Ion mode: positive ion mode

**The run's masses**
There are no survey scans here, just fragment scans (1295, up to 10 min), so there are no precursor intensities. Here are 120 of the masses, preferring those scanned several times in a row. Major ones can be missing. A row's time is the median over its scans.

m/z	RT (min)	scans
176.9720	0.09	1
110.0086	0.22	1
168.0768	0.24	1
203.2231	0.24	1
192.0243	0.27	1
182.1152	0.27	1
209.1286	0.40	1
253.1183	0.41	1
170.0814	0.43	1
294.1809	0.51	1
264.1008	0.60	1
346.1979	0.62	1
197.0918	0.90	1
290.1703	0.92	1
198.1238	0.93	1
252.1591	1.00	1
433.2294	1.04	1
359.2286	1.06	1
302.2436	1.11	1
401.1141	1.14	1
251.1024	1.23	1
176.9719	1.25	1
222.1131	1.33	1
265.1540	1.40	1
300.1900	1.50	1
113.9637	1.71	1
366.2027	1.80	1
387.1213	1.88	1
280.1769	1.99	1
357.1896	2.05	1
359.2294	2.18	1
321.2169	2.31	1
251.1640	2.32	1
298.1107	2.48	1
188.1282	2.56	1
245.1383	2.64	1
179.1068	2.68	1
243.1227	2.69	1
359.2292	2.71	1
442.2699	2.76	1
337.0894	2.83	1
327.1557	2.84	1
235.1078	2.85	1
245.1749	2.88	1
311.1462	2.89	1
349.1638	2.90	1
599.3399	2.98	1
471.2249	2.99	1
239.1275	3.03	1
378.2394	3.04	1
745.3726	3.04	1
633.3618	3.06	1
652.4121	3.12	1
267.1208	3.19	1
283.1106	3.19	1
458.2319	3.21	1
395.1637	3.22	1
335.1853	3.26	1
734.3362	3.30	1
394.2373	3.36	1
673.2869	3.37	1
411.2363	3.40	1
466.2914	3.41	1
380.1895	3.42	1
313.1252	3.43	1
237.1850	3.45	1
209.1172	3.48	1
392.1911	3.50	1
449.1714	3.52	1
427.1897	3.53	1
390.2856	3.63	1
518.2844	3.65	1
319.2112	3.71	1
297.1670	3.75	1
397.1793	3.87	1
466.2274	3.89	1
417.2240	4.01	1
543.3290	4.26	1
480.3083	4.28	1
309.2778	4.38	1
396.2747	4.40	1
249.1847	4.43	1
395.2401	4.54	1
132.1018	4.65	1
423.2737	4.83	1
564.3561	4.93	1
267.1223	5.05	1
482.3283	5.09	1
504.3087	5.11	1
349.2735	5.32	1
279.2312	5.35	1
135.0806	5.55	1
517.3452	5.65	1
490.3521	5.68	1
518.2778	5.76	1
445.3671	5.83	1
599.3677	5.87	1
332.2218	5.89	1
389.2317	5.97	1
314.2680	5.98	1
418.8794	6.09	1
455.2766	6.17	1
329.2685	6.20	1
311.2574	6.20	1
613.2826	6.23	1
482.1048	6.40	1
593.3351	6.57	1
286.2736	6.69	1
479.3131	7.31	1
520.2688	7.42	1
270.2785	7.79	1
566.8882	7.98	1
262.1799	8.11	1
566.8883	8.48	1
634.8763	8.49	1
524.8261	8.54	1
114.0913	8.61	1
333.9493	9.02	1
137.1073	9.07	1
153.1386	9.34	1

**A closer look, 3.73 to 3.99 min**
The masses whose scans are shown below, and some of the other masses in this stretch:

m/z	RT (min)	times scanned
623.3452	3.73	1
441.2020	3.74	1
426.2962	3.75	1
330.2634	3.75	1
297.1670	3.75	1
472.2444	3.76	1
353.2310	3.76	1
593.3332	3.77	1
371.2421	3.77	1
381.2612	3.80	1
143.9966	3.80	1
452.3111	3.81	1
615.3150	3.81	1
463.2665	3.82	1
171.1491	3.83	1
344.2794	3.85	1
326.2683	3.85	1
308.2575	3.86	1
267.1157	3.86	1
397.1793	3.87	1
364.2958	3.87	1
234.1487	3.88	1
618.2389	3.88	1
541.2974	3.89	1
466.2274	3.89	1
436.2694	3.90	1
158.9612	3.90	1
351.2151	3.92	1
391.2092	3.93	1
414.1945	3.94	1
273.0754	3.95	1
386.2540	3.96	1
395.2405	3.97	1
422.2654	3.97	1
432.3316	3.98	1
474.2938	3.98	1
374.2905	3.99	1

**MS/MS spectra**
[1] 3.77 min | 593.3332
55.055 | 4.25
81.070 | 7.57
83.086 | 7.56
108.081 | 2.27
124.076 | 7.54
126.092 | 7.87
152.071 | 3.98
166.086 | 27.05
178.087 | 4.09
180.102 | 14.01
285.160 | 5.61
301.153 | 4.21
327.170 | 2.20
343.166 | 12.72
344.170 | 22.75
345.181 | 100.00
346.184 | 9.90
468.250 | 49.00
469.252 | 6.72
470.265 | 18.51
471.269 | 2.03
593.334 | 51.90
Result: [M+H]+ of C33H44N4O6; best candidate, uncertain: Urobilinogen, CCC1=C(C)C(Cc2[nH]c(Cc3[nH]c(CC4NC(=O)C(C)=C4CC)c(C)c3CCC(=O)O)c(CCC(=O)O)c2C)NC1=O.
Structure candidates for C33H44N4O6 [M+H]+, most likely first: Urobilinogen, CCC1=C(C)C(Cc2[nH]c(Cc3[nH]c(CC4NC(=O)C(C)=C4CC)c(C)c3CCC(=O)O)c(CCC(=O)O)c2C)NC1=O: 0.54; other: 0.46
Fragment ions: 55.055 C4H7+; 81.070 C6H9+; 83.086 C6H11+; 124.076 C7H10NO+; 126.092 C7H12NO+; 166.086 C9H12NO2+; 178.087 C10H12NO2+; 180.102 C10H14NO2+; 285.160 C17H21N2O2+; 343.166 C19H23N2O4+; 344.170 C14H24N4O6+•; 345.181 C19H25N2O4+; 468.250 C26H34N3O5+; 470.265 C26H36N3O5+; 593.334 C33H45N4O6+ (precursor)

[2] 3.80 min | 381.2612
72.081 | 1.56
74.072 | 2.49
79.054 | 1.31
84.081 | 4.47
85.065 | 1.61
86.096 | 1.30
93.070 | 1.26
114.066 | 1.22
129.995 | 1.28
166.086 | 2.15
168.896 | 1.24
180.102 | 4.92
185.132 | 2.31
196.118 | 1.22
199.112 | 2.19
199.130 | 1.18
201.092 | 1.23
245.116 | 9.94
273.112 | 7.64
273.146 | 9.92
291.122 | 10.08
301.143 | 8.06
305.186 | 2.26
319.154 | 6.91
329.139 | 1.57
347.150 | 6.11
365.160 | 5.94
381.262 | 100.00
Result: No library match. No formula scored well. By mass alone: 114.066 C4H8N3O+, 93.070 C7H9+, 86.096 C5H12N+, 85.065 C5H9O+, 84.081 C5H10N+, 79.054 C6H7+, 74.072 C2H8N3+, 72.081 C4H10N+. Commonly read as 84.081 (lysine or pipecolate immonium), though other structures fit.

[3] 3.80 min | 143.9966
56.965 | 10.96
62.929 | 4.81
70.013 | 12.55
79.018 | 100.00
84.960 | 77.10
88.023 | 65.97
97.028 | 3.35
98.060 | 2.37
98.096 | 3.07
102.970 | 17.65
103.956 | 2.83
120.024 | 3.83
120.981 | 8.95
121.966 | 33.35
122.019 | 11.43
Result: Likely inorganic or metal-containing ion. A better scan would help confirm this.

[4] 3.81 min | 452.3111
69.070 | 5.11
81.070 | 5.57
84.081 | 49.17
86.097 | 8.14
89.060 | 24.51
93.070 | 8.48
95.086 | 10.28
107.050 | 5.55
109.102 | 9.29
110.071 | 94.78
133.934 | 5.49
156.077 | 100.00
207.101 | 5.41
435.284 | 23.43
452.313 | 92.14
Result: Likely formula C24H41N3O5 ([M+H]+, ion C24H42N3O5+). Likely class: Carboxylic acids and derivatives. A better scan would help confirm this.
Structure candidates for C24H41N3O5 [M+H]+, most likely first: O=C(O)CCCCCCCCCCCCCCCCC(=O)NC(Cc1cnc[nH]1)C(=O)O (in silico): 0.10; O=C(CCCCCCCC1OC1CCCCCCCCO)NC(Cc1cnc[nH]1)C(=O)O (in silico): 0.03; other: 0.87
Fragment ions: 69.070 C5H9+; 81.070 C6H9+; 84.081 C5H10N+; 86.097 C5H12N+; 93.070 C7H9+; 95.086 C7H11+; 107.050 C7H7O+; 109.102 C8H13+; 110.071 C5H8N3+; 156.077 C6H10N3O2+; 207.101 C12H15O3+; 435.284 C24H39N2O5+ loss of NH3; 452.313 C24H42N3O5+ (precursor)

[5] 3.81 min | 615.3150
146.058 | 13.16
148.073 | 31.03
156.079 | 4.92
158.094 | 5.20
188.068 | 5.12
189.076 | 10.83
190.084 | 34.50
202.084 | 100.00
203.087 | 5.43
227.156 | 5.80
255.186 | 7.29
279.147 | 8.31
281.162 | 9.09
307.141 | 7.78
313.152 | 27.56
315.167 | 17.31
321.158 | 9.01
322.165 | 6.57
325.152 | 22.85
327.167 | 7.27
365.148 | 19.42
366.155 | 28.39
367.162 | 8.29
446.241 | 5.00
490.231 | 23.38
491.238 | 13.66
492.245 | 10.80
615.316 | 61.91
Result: Appears at about the same time as scan 1, and together they fit one molecule, C33H44N4O6, as [M+H]+ there and [M+Na]+ here. [M+Na]+ of C33H44N4O6; best candidate, uncertain: Urobilinogen, CCC1=C(C)C(Cc2[nH]c(Cc3[nH]c(CC4NC(=O)C(C)=C4CC)c(C)c3CCC(=O)O)c(CCC(=O)O)c2C)NC1=O. Likely class: Tetrapyrroles and derivatives.
Structure candidates for C33H44N4O6 [M+Na]+, most likely first: Urobilinogen, CCC1=C(C)C(Cc2[nH]c(Cc3[nH]c(CC4NC(=O)C(C)=C4CC)c(C)c3CCC(=O)O)c(CCC(=O)O)c2C)NC1=O: 0.64; CCC1=C(C)C(Cc2[nH]c(Cc3[nH]c(CC4NC(=O)C(CC)=C4C)c(C)c3CCC(=O)O)c(CCC(=O)O)c2C)NC1=O: 0.04; other: 0.32
Fragment ions: 146.058 C7H9NNaO+; 148.073 C7H11NNaO+; 156.079 C9H11NNa+; 158.094 C9H13NNa+; 188.068 C9H11NNaO2+; 189.076 C8H13O5+; 190.084 C9H13NNaO2+; 202.084 C10H13NNaO2+; 255.186 C17H23N2+; 279.147 C16H20N2NaO+; 322.165 C17H24NO5+; 365.148 C19H22N2NaO4+; 446.241 C25H33N3NaO3+; 490.231 C26H33N3NaO5+; 491.238 C26H34N3NaO5+•; 492.245 C26H35N3NaO5+; 615.316 C33H44N4NaO6+ (precursor)

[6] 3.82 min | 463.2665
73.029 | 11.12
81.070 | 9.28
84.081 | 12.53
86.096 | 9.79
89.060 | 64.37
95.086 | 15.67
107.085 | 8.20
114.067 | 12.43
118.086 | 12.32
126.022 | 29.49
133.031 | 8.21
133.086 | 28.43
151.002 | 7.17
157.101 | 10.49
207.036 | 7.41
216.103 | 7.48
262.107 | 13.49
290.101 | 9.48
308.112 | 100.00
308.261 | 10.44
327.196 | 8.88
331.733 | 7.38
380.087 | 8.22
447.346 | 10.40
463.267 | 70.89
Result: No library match. No formula scored well. By mass alone: 157.101 C12H13+, 118.086 C5H12NO2+, 107.085 C8H11+, 95.086 C7H11+, 89.060 C4H9O2+, 86.096 C5H12N+, 84.081 C5H10N+, 81.070 C6H9+, 73.029 C3H5O2+. Commonly read as 89.060 (polyethylene glycol unit), though other structures fit.

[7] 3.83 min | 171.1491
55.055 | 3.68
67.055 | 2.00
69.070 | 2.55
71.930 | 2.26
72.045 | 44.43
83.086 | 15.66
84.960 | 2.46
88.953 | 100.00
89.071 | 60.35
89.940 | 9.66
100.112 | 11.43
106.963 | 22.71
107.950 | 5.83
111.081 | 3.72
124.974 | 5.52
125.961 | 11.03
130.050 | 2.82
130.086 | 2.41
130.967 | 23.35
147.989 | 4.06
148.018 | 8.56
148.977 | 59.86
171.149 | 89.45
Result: Likely formula C9H18N2O ([M+H]+, ion C9H19N2O+).

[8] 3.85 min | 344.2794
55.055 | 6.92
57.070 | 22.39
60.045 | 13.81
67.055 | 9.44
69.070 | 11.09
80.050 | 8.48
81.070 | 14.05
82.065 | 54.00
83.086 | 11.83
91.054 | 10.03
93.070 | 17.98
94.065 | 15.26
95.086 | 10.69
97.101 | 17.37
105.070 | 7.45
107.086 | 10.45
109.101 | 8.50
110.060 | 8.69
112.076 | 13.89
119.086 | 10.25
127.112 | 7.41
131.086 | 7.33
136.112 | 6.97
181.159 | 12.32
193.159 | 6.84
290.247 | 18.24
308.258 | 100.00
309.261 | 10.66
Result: The ion is C19H38NO4+.
Fragment ions: 55.055 C4H7+; 57.070 C4H9+; 60.045 C2H6NO+; 67.055 C5H7+; 69.070 C5H9+; 80.050 C5H6N+; 81.070 C6H9+; 82.065 C5H8N+; 83.086 C6H11+; 91.054 C7H7+; 93.070 C7H9+; 94.065 C6H8N+; 95.086 C7H11+; 97.101 C7H13+; 105.070 C8H9+; 107.086 C8H11+; 109.101 C8H13+; 110.060 C6H8NO+; 112.076 C6H10NO+; 119.086 C9H11+; 127.112 C8H15O+; 131.086 C10H11+; 136.112 C9H14N+; 181.159 C12H21O+; 290.247 C19H32NO+ loss of 3 H2O; 308.258 C19H34NO2+ loss of 2 H2O

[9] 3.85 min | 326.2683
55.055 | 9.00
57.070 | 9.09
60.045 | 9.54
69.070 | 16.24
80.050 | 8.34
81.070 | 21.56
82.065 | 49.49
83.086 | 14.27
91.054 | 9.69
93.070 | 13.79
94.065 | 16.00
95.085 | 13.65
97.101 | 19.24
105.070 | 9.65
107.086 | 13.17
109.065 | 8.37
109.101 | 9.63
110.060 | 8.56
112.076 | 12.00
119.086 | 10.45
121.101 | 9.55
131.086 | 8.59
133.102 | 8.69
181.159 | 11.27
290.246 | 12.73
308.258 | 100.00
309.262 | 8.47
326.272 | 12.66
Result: Tentatively the lipid SPB 19:3;O3 (C19H35NO3, [M+H]+).
Fragment ions: 55.055 C4H7+; 57.070 C4H9+; 60.045 C2H6NO+; 69.070 C5H9+; 80.050 C5H6N+; 81.070 C6H9+; 82.065 C5H8N+; 83.086 C6H11+; 91.054 C7H7+; 93.070 C7H9+; 94.065 C6H8N+; 95.085 C7H11+; 97.101 C7H13+; 105.070 C8H9+; 107.086 C8H11+; 109.065 C7H9O+; 109.101 C8H13+; 110.060 C6H8NO+; 112.076 C6H10NO+; 119.086 C9H11+; 121.101 C9H13+; 131.086 C10H11+; 133.102 C10H13+; 181.159 C12H21O+; 308.258 C19H34NO2+ loss of H2O; 326.272 C19H36NO3+ (precursor)

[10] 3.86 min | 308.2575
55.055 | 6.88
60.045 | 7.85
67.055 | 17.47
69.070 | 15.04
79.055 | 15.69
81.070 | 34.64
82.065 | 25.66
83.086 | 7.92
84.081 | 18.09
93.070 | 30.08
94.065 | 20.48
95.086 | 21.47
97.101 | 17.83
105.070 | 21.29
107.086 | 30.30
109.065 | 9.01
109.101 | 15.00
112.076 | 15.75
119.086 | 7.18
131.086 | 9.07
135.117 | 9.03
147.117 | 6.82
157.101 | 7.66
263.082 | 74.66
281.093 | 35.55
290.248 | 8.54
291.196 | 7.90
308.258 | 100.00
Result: Appears at about the same time as scan 9, and the two masses fit one molecule, C19H35NO3, as [M+H]+ there and [M+H-H2O]+ here. The ion is then C19H34NO2+.
Fragment ions: 55.055 C4H7+; 67.055 C5H7+; 69.070 C5H9+; 79.055 C6H7+; 81.070 C6H9+; 83.086 C6H11+; 93.070 C7H9+; 95.086 C7H11+; 97.101 C7H13+; 105.070 C8H9+; 107.086 C8H11+; 109.065 C7H9O+; 109.101 C8H13+; 119.086 C9H11+; 131.086 C10H11+; 135.117 C10H15+; 147.117 C11H15+; 157.101 C12H13+; 290.248 C19H32NO+ loss of H2O; 308.258 C19H34NO2+ (precursor)

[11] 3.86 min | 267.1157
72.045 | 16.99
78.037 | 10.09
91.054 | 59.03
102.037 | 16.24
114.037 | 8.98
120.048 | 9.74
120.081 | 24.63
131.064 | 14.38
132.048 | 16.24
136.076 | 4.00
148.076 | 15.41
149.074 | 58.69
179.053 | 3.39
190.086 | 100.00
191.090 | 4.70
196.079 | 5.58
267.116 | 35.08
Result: [M+H]+ of C13H18N2O2S; best candidate, uncertain: 3-[(2-phenylacetyl)amino]-N-(2-sulfanylethyl)propanamide, O=C(CCNC(=O)Cc1ccccc1)NCCS.
Structure candidates for C13H18N2O2S [M+H]+, most likely first: 3-[(2-phenylacetyl)amino]-N-(2-sulfanylethyl)propanamide, O=C(CCNC(=O)Cc1ccccc1)NCCS: 0.65; other: 0.35
Fragment ions: 72.045 C3H6NO+; 78.037 C2H8NS+; 91.054 C7H7+; 102.037 C4H8NS+; 114.037 C5H8NS+; 120.048 C4H10NOS+; 120.081 C8H10N+; 131.064 C5H11N2S+; 132.048 C5H10NOS+; 148.076 C9H10NO+; 149.074 C5H13N2OS+; 190.086 C11H12NO2+ loss of C2H7NS; 196.079 C10H14NOS+ loss of C3H5NO; 267.116 C13H19N2O2S+ (precursor)

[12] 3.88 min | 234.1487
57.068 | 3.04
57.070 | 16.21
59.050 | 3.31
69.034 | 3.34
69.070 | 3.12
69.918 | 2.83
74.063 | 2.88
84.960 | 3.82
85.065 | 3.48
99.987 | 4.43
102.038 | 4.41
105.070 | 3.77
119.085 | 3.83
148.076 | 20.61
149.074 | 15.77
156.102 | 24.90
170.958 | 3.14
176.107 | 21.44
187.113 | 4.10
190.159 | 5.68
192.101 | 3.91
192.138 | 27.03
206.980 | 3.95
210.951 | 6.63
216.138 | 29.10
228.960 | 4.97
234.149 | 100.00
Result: The ion is C14H20NO2+. A better scan would help confirm this.
Fragment ions: 57.070 C4H9+; 59.050 C3H7O+; 69.034 C4H5O+; 69.070 C5H9+; 85.065 C5H9O+; 105.070 C8H9+; 119.085 C9H11+; 148.076 C9H10NO+ loss of C5H10O; 156.102 C8H14NO2+ loss of C6H6; 176.107 C11H14NO+ loss of C3H6O; 187.113 C13H15O+ loss of CH5NO; 190.159 C13H20N+ loss of CO2; 192.138 C12H18NO+ loss of C2H2O; 216.138 C14H18NO+ loss of H2O; 234.149 C14H20NO2+ (precursor)

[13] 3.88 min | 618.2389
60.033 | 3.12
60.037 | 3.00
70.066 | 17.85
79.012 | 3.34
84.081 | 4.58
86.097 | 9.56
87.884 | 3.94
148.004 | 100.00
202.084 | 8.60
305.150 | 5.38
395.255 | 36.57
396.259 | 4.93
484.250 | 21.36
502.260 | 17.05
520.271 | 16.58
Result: Tentatively 3-Sulfocholyltaurine, CC(CCC(=O)NCCS(=O)(=O)O)C1CCC2C3C(O)CC4CC(OS(=O)(=O)O)CCC4(C)C3CC(O)C12C or a related isomer (C26H45NO10S2, [M+Na]+). Likely class: Steroids and steroid derivatives.
Structure candidates for C26H45NO10S2 [M+Na]+, most likely first: 3-Sulfocholyltaurine, CC(CCC(=O)NCCS(=O)(=O)O)C1CCC2C3C(O)CC4CC(OS(=O)(=O)O)CCC4(C)C3CC(O)C12C: 0.13; CC(CCC(=O)NCCS(=O)(=O)O)C1CCC2C3C(OS(=O)(=O)O)CC4CC(O)CCC4(C)C3CC(O)C12C: 0.09; CC(CCC(=O)NCCS(=O)(=O)O)C1CCC2C3C(OS(=O)(=O)O)C(O)C4CC(O)CCC4(C)C3CCC12C: 0.07; other: 0.71
Fragment ions: 70.066 C4H8N+; 84.081 C5H10N+; 86.097 C5H12N+; 202.084 C10H13NNaO2+; 520.271 C26H43NNaO6S+ loss of H2O4S

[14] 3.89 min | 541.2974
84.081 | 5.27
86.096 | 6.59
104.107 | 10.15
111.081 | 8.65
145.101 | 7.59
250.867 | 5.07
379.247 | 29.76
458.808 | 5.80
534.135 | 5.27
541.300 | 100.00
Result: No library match. No formula scored well. By mass alone: 145.101 C11H13+, 111.081 C7H11O+, 104.107 C5H14NO+, 86.096 C5H12N+, 84.081 C5H10N+. Commonly read as 104.107 (choline), 86.096 (leucine or isoleucine immonium), 84.081 (lysine or pipecolate immonium), though other structures fit.

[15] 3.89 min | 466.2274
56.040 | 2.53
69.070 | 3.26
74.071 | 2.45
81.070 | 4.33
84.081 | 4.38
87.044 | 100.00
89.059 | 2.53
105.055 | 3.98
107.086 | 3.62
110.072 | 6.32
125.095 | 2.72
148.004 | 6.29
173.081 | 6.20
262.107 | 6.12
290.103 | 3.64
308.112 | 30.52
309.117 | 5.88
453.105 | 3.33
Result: Likely formula C20H32O11 ([M+NH4]+, ion C20H36NO11+).
Structure candidates for C20H32O11 [M+NH4]+, most likely first: CC(O)CC(=O)OC(C)CC(=O)OC(C)CC(=O)OC(C)CC(=O)OC(C)CC(=O)O: 0.46; other: 0.54
Fragment ions: 81.070 C6H9+; 87.044 C4H7O2+; 173.081 C8H13O4+

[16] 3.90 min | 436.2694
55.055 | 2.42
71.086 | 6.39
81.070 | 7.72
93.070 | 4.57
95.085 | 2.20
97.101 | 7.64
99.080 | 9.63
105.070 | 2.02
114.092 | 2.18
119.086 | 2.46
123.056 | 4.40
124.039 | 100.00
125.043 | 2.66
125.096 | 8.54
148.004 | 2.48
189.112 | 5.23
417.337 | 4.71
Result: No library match. Formula candidates: C24H38NO6+, score 0.63. Under C24H38NO6+: fragment formulas: 189.112 C9H17O4+, 125.096 C8H13O+, 99.080 C6H11O+, 97.101 C7H13+, 93.070 C7H9+, 81.070 C6H9+, 71.086 C5H11+.

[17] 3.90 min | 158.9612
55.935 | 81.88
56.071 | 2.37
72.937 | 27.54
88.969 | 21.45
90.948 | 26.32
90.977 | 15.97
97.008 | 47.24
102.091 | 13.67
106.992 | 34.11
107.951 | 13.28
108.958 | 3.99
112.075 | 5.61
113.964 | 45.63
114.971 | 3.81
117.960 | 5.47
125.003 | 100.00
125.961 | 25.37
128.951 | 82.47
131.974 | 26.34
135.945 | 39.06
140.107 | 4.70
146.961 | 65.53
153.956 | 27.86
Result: Likely inorganic or metal-containing ion.

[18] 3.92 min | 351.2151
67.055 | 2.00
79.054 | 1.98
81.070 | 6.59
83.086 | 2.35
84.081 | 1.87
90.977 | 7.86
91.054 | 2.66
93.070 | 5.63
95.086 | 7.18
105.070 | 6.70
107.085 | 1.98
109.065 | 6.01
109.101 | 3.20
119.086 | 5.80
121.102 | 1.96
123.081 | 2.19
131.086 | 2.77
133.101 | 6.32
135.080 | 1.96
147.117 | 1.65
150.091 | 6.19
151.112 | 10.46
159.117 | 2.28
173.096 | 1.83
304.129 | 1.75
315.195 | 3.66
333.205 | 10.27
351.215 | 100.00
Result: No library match. No formula scored well. Neutral losses: H2O to 333.205, 2 H2O to 315.195. By mass alone: 159.117 C12H15+, 151.112 C10H15O+, 147.117 C11H15+, 133.101 C10H13+, 131.086 C10H11+, 123.081 C8H11O+, 121.102 C9H13+, 119.086 C9H11+, 109.101 C8H13+, 109.065 C7H9O+, 107.085 C8H11+, 105.070 C8H9+, 95.086 C7H11+, 93.070 C7H9+, 91.054 C7H7+, 84.081 C5H10N+, 83.086 C6H11+, 81.070 C6H9+, 79.054 C6H7+, 67.055 C5H7+. Commonly read as 91.054 (benzyl or tropylium), 84.081 (lysine or pipecolate immonium), though other structures fit.

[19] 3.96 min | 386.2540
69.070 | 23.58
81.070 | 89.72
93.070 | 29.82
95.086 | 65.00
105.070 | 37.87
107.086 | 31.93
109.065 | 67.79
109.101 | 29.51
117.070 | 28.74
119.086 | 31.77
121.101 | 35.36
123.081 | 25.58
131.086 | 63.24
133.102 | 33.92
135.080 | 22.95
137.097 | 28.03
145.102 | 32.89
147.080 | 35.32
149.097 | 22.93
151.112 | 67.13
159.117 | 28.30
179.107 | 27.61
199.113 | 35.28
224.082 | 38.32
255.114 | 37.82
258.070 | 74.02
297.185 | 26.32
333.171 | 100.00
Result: The ion is C20H36NO6+.
Fragment ions: 69.070 C5H9+; 81.070 C6H9+; 93.070 C7H9+; 95.086 C7H11+; 105.070 C8H9+; 107.086 C8H11+; 109.065 C7H9O+; 109.101 C8H13+; 117.070 C9H9+; 119.086 C9H11+; 121.101 C9H13+; 123.081 C8H11O+; 131.086 C10H11+; 133.102 C10H13+; 135.080 C9H11O+; 137.097 C9H13O+; 145.102 C11H13+; 147.080 C10H11O+; 149.097 C10H13O+; 151.112 C10H15O+; 159.117 C12H15+; 179.107 C11H15O2+; 199.113 C14H15O+; 297.185 C20H25O2+

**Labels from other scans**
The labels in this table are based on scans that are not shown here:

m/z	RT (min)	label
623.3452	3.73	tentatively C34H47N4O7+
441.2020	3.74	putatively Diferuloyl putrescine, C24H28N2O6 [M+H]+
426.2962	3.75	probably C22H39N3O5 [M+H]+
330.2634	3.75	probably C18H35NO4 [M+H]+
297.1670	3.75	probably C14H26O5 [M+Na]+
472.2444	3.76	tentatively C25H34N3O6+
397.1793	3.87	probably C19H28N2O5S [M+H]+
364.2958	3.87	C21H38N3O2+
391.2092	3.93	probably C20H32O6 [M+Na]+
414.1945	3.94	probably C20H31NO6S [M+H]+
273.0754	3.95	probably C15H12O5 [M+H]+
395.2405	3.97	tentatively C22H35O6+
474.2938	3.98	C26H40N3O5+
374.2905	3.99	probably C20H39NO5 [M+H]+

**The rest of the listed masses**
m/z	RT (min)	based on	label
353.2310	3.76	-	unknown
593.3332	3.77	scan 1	tentatively Urobilinogen, C33H44N4O6 [M+H]+
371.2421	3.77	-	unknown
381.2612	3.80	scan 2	unknown
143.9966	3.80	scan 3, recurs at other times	probably an inorganic or metal-containing ion (perhaps background, or a peak's tail)
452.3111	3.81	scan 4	probably C24H41N3O5 [M+H]+
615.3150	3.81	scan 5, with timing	probably [M+Na]+ of the molecule that gives 593.3332 (tentatively Urobilinogen)
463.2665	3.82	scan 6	unknown
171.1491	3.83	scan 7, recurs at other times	probably C9H18N2O [M+H]+ (perhaps background, or a peak's tail)
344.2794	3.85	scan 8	C19H38NO4+
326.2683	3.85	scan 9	tentatively SPB 19:3;O3, C19H35NO3 [M+H]+
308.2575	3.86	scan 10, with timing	probably [M+H-H2O]+ of the molecule that gives 326.2683 (tentatively SPB 19:3;O3)
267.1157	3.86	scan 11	tentatively 3-[(2-phenylacetyl)amino]-N-(2-sulfanylethyl)propanamide, C13H18N2O2S [M+H]+
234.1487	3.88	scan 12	probably C14H20NO2+
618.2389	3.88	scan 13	tentatively 3-Sulfocholyltaurine or an isomer, C26H45NO10S2 [M+Na]+
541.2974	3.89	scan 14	unknown
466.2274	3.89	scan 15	probably C20H32O11 [M+NH4]+
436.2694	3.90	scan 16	unknown
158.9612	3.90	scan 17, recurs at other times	probably an inorganic or metal-containing ion (perhaps background, or a peak's tail)
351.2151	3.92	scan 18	unknown
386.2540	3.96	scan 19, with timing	probably [M+NH4]+ of the molecule that gives 391.2092 (C20H32O6)
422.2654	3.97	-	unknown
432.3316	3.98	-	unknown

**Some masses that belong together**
- At 3.77 min, 2 masses probably come from one molecule, tentatively Urobilinogen (C33H44N4O6): 593.3332 [M+H]+ and 615.3150 [M+Na]+.
- At 3.85 min, 2 masses probably come from one molecule, tentatively SPB 19:3;O3 (C19H35NO3): 326.2683 [M+H]+ and 308.2575 [M+H-H2O]+.
- At 3.93 min, 2 masses probably come from one molecule, C20H32O6: 391.2092 [M+Na]+ and 386.2540 [M+NH4]+.